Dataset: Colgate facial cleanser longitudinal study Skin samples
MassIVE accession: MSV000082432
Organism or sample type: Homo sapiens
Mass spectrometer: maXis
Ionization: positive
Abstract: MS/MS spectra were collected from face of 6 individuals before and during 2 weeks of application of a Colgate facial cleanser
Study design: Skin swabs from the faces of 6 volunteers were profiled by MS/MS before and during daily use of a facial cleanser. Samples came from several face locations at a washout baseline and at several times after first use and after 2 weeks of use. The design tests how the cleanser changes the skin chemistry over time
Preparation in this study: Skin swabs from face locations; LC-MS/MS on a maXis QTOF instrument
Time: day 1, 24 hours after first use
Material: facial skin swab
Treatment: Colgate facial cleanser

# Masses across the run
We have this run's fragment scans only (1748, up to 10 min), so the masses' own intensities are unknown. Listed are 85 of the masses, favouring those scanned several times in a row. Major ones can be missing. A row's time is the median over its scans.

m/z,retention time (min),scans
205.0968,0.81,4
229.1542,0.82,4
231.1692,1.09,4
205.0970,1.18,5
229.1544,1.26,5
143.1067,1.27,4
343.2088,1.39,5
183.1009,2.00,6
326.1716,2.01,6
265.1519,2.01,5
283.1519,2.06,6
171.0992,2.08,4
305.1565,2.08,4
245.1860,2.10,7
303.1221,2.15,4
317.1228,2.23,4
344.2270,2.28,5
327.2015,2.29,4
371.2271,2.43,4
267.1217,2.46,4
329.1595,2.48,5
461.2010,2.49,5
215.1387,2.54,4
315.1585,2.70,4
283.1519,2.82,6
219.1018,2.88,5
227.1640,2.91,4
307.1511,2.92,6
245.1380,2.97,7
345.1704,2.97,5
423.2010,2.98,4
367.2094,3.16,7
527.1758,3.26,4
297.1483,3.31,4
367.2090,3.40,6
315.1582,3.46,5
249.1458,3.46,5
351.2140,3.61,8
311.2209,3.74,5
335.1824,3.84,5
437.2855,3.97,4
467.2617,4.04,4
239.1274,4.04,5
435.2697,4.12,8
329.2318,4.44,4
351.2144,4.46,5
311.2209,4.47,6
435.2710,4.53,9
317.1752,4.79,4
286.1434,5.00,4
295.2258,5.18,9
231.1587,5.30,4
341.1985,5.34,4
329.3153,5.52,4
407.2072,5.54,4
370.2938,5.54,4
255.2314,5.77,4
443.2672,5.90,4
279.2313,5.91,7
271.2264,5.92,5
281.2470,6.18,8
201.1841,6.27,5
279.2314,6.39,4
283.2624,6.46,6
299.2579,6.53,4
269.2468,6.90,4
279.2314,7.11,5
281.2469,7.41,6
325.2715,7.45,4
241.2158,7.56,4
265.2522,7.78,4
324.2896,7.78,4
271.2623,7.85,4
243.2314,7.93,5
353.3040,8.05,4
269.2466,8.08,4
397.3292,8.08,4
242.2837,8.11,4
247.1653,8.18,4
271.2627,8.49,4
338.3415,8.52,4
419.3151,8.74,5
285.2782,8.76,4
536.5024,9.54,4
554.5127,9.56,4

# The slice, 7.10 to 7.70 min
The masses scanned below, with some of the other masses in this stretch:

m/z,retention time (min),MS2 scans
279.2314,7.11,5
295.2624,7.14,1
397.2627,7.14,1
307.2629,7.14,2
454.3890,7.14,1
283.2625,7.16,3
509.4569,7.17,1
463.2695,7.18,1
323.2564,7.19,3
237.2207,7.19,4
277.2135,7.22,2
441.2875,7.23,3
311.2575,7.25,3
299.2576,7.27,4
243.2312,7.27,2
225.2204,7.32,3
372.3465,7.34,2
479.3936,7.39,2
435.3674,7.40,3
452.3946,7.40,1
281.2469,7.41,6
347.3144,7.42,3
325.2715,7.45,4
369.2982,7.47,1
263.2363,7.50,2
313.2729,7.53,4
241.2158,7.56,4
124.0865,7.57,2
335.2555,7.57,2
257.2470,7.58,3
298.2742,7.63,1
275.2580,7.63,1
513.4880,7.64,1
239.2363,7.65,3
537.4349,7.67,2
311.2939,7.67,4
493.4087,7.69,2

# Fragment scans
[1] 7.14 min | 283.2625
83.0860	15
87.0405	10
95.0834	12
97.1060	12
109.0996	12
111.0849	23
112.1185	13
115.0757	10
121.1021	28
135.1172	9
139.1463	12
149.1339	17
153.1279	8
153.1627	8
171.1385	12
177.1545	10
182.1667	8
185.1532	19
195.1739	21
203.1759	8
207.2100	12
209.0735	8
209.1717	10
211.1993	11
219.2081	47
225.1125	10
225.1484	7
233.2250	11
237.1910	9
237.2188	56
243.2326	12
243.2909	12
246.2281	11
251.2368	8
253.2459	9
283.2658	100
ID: Losses from the precursor: CH4O to 251.2368. Low-mass fragments fit 171.1385 C10H19O2+, 153.1627 C11H21+, 153.1279 C10H17O+, 83.0860 C6H11+.

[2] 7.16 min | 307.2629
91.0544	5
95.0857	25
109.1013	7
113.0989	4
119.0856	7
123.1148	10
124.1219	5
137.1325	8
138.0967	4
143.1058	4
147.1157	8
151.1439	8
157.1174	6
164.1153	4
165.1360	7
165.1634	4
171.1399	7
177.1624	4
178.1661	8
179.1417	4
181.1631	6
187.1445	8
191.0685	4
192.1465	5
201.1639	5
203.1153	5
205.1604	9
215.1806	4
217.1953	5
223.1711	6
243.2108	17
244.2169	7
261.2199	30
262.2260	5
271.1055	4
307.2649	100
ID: Tentatively the lipid FA 18:3 ethyl ester (C20H34O2, [M+H]+).
Fragment ions:
91.0544 = C7H7+
95.0857 = C7H11+
109.1013 = C8H13+
119.0856 = C9H11+
137.1325 = C10H17+
143.1058 = C8H15O2+
147.1157 = C11H15+
165.1634 = C12H21+
177.1624 = C13H21+
179.1417 = C12H19O+
217.1953 = C16H25+ loss of C4H10O2
243.2108 = C18H27+
261.2199 = C18H29O+ loss of C2H6O
307.2649 = C20H35O2+ (precursor)

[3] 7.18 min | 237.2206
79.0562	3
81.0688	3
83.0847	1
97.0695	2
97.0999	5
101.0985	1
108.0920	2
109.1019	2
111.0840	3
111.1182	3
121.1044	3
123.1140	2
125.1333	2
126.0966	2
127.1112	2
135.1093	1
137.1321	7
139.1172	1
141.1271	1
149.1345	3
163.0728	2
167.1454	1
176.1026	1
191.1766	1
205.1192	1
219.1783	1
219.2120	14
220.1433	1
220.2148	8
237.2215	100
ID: C16H29O+; most likely C16H28O as [M+H]+. No structure assigned.
Fragment ions:
81.0688 = C6H9+
83.0847 = C6H11+
97.0999 = C7H13+
109.1019 = C8H13+
125.1333 = C9H17+
127.1112 = C8H15O+
137.1321 = C10H17+
141.1271 = C9H17O+ loss of C7H12
219.2120 = C16H27+ loss of H2O
237.2215 = C16H29O+ (precursor)

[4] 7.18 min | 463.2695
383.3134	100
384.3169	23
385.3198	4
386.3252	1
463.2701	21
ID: Likely 2-[2-(2-pentadecoxyethoxy)ethoxy]ethyl hydrogen sulfate, CCCCCCCCCCCCCCCOCCOCCOCCOS(=O)(=O)O or a close isomer (C21H44O7S, [M+Na]+). Class: Organic sulfuric acids and derivatives.
Fragment ions:
383.3134 = C21H44NaO4+ loss of SO3
463.2701 = C21H44NaO7S+ (precursor)

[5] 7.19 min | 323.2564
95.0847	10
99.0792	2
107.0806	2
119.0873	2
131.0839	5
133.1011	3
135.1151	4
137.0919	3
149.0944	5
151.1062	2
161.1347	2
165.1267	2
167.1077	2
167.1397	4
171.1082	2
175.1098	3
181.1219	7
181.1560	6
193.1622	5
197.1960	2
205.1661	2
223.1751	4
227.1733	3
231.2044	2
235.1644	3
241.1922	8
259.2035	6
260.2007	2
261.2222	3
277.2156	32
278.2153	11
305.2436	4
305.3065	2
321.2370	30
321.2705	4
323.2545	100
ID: Ion formula probably C20H35O3+.

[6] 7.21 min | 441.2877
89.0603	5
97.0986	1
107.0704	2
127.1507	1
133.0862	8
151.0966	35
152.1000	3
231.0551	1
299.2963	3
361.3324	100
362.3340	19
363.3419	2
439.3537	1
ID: Elutes with scan 4, and the two masses fit one molecule, C21H44O7S, as [M+Na]+ there and [M+H]+ here. Tentatively 2-[2-(2-pentadecoxyethoxy)ethoxy]ethyl hydrogen sulfate, CCCCCCCCCCCCCCCOCCOCCOCCOS(=O)(=O)O or a related isomer (C21H44O7S, [M+H]+).
Fragment ions:
89.0603 = C4H9O2+
133.0862 = C6H13O3+
151.0966 = C6H15O4+
361.3324 = C21H45O4+ loss of SO3

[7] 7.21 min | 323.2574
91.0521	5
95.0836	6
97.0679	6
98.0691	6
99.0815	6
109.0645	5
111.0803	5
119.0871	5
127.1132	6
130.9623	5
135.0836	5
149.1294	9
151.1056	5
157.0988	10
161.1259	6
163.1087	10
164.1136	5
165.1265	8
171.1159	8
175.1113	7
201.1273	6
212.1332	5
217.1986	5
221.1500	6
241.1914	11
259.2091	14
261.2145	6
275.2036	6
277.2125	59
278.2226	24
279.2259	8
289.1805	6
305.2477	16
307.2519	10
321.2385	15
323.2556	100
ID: Ion formula probably C20H35O3+.

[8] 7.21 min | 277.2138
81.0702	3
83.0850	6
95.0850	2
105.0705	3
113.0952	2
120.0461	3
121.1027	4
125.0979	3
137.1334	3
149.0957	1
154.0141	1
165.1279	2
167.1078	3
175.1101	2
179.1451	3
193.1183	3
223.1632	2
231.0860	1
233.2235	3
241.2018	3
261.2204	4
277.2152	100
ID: Ion formula probably C18H29O2+. This scan alone may not settle the call.

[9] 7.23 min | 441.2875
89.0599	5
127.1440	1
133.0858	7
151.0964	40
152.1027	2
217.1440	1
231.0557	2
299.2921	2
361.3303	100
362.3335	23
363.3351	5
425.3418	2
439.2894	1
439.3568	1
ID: Comes out with scan 4, and together they fit one molecule, C21H44O7S, as [M+Na]+ there and [M+H]+ here. Tentatively 2-[2-(2-pentadecoxyethoxy)ethoxy]ethyl hydrogen sulfate, CCCCCCCCCCCCCCCOCCOCCOCCOS(=O)(=O)O or a related isomer (C21H44O7S, [M+H]+).
Fragment ions:
89.0599 = C4H9O2+
133.0858 = C6H13O3+
151.0964 = C6H15O4+
361.3303 = C21H45O4+ loss of SO3

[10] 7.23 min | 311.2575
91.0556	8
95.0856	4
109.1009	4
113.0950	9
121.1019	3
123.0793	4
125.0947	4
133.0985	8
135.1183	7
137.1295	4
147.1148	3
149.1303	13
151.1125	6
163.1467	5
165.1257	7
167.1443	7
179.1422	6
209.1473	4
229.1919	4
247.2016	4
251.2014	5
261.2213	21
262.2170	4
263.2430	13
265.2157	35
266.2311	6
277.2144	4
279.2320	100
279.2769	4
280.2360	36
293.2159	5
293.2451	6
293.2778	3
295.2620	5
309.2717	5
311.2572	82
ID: Tentatively the lipid FA 18:2;O methyl ester (C19H34O3, [M+H]+).
Fragment ions:
95.0856 = C7H11+
109.1009 = C8H13+
113.0950 = C7H13O+
123.0793 = C8H11O+
151.1125 = C10H15O+
163.1467 = C12H19+
165.1257 = C11H17O+
179.1422 = C12H19O+
251.2014 = C16H27O2+ loss of C3H8O
261.2213 = C18H29O+
265.2157 = C17H29O2+ loss of C2H6O
279.2320 = C18H31O2+ loss of CH4O
293.2451 = C19H33O2+ loss of H2O
311.2572 = C19H35O3+ (precursor)

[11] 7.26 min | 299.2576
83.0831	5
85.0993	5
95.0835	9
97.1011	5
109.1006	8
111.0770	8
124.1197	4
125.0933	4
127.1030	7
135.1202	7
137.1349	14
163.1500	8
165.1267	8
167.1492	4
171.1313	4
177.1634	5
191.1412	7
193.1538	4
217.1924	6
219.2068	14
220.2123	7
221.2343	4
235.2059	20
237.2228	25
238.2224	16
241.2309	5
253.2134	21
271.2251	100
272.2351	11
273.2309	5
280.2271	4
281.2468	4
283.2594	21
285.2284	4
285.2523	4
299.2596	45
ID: Ion formula C18H35O3+; adduct and structure open. This scan alone may not settle the call.
Fragment ions:
97.1011 = C7H13+
109.1006 = C8H13+
235.2059 = C16H27O+
237.2228 = C16H29O+ loss of C2H6O2
271.2251 = C16H31O3+ loss of C2H4
281.2468 = C18H33O2+ loss of H2O
299.2596 = C18H35O3+ (precursor)

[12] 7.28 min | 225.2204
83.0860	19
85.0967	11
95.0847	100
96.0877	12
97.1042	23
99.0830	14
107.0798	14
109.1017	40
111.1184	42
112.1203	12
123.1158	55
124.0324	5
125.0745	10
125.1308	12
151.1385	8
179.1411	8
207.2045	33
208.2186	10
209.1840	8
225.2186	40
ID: C15H29O+; most likely C15H30O2 as [M+H-H2O]+. No structure assigned. This scan alone may not settle the call.
Candidates for C15H30O2 [M+H-H2O]+, with the chance of each:
Pentadecanoic acid, CCCCCCCCCCCCCCC(=O)O 14%
other 86%
Fragment ions:
83.0860 = C6H11+
95.0847 = C7H11+
109.1017 = C8H13+
123.1158 = C9H15+
225.2186 = C15H29O+ (precursor)

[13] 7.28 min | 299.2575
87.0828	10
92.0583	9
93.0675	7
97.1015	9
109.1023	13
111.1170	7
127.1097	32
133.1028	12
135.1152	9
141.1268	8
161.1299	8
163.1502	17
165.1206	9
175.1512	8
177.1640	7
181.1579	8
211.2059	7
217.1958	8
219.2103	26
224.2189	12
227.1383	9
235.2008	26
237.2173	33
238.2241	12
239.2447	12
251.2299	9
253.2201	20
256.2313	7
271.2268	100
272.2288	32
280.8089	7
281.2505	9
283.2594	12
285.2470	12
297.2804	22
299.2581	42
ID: Ion formula C18H35O3+; adduct and structure open. Some main peaks are unassigned, so the spectrum may be mixed.

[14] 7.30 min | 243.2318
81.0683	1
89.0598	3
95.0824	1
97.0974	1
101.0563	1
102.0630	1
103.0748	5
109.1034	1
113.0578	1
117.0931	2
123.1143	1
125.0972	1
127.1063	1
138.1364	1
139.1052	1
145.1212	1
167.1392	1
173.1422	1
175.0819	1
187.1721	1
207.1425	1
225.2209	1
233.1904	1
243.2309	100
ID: Elutes with scan 12, and the two masses fit one molecule, C15H30O2, as [M+H-H2O]+ there and [M+H]+ here. That would make the ion C15H31O2+.

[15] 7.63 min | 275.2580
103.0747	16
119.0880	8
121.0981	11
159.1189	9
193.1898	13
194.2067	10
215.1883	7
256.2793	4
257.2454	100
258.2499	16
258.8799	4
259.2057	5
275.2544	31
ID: Ion formula probably C16H35O3+. This scan alone may not settle the call.
Fragment ions:
103.0747 = C5H11O2+
257.2454 = C16H33O2+ loss of H2O
275.2544 = C16H35O3+ (precursor)

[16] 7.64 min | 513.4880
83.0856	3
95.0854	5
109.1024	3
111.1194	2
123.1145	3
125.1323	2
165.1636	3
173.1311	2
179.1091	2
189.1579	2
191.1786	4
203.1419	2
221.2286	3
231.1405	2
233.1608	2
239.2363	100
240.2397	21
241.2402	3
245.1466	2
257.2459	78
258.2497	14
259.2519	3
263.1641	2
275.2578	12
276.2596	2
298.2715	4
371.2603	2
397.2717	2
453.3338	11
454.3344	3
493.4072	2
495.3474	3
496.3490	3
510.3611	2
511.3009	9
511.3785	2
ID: Ion formula C32H65O4+; adduct and structure open. This scan alone may not settle the call.
Fragment ions:
95.0854 = C7H11+
239.2363 = C16H31O+
257.2459 = C16H33O2+
275.2578 = C16H35O3+

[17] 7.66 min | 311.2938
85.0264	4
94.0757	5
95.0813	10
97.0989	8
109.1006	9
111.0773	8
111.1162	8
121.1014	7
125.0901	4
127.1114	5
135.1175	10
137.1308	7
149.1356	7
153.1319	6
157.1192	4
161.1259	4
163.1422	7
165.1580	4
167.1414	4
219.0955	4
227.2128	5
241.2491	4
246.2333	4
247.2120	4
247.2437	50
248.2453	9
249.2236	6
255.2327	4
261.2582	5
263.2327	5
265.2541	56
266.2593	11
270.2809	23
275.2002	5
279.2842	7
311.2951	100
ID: C20H39O2+; most likely C20H38O2 as [M+H]+. No structure assigned.
Fragment ions:
109.1006 = C8H13+
111.1162 = C8H15+
121.1014 = C9H13+
127.1114 = C8H15O+
135.1175 = C10H15+
167.1414 = C11H19O+
247.2437 = C18H31+
255.2327 = C16H31O2+ loss of C4H8
261.2582 = C19H33+
265.2541 = C18H33O+ loss of C2H6O
311.2951 = C20H39O2+ (precursor)

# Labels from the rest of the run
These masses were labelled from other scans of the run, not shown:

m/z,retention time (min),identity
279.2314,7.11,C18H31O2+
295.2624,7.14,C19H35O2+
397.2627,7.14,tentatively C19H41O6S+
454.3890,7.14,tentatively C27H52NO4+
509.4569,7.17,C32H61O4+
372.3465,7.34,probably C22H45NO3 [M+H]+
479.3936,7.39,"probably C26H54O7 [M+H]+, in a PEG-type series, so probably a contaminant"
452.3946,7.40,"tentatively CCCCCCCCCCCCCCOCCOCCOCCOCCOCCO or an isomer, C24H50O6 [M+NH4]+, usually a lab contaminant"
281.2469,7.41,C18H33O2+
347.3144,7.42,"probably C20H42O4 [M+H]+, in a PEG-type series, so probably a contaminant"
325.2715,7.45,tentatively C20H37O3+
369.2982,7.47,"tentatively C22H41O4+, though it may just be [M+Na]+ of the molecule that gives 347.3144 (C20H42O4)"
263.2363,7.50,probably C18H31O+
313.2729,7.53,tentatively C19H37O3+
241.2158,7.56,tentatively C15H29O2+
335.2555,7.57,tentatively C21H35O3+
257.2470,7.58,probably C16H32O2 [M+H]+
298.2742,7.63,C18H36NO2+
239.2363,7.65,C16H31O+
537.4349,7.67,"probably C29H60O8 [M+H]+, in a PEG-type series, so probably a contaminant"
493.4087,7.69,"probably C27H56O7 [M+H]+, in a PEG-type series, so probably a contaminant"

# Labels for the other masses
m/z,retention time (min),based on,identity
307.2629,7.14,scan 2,"tentatively FA 18:3 ethyl ester, C20H34O2 [M+H]+"
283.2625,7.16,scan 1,unlabelled
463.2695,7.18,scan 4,"likely 2-[2-(2-pentadecoxyethoxy)ethoxy]ethyl hydrogen sulfate or an isomer, C21H44O7S [M+Na]+, usually a lab contaminant"
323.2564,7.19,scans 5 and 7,tentatively C20H35O3+
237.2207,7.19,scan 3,probably C16H28O [M+H]+
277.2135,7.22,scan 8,tentatively C18H29O2+
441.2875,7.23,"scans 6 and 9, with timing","probably [M+H]+ of the molecule that gives 463.2695 (C21H44O7S), usually a lab contaminant"
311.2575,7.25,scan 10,"tentatively FA 18:2;O methyl ester, C19H34O3 [M+H]+"
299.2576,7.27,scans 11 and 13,probably C18H35O3+
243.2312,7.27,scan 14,probably C15H30O2 [M+H]+
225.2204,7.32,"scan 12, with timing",probably [M+H-H2O]+ of the molecule that gives 243.2312 (C15H30O2)
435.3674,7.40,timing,"probably [M+H]+ of the molecule that gives 452.3946 (tentatively CCCCCCCCCCCCCCOCCOCCOCCOCCOCCO or an isomer), usually a lab contaminant"
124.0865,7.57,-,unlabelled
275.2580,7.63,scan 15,tentatively C16H35O3+
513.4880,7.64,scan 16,probably C32H65O4+
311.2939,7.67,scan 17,probably C20H38O2 [M+H]+

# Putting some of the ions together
- At 7.18 min, 2 masses probably come from one molecule, likely 2-[2-(2-pentadecoxyethoxy)ethoxy]ethyl hydrogen sulfate or an isomer (C21H44O7S), usually a lab contaminant: 463.2695 [M+Na]+ and 441.2875 [M+H]+.
- At 7.27 min, 2 masses probably come from one molecule, C15H30O2: 243.2312 [M+H]+ and 225.2204 [M+H-H2O]+.
- At 7.40 min, 2 masses probably come from one molecule, tentatively CCCCCCCCCCCCCCOCCOCCOCCOCCOCCO or an isomer (C24H50O6), usually a lab contaminant: 452.3946 [M+NH4]+ and 435.3674 [M+H]+.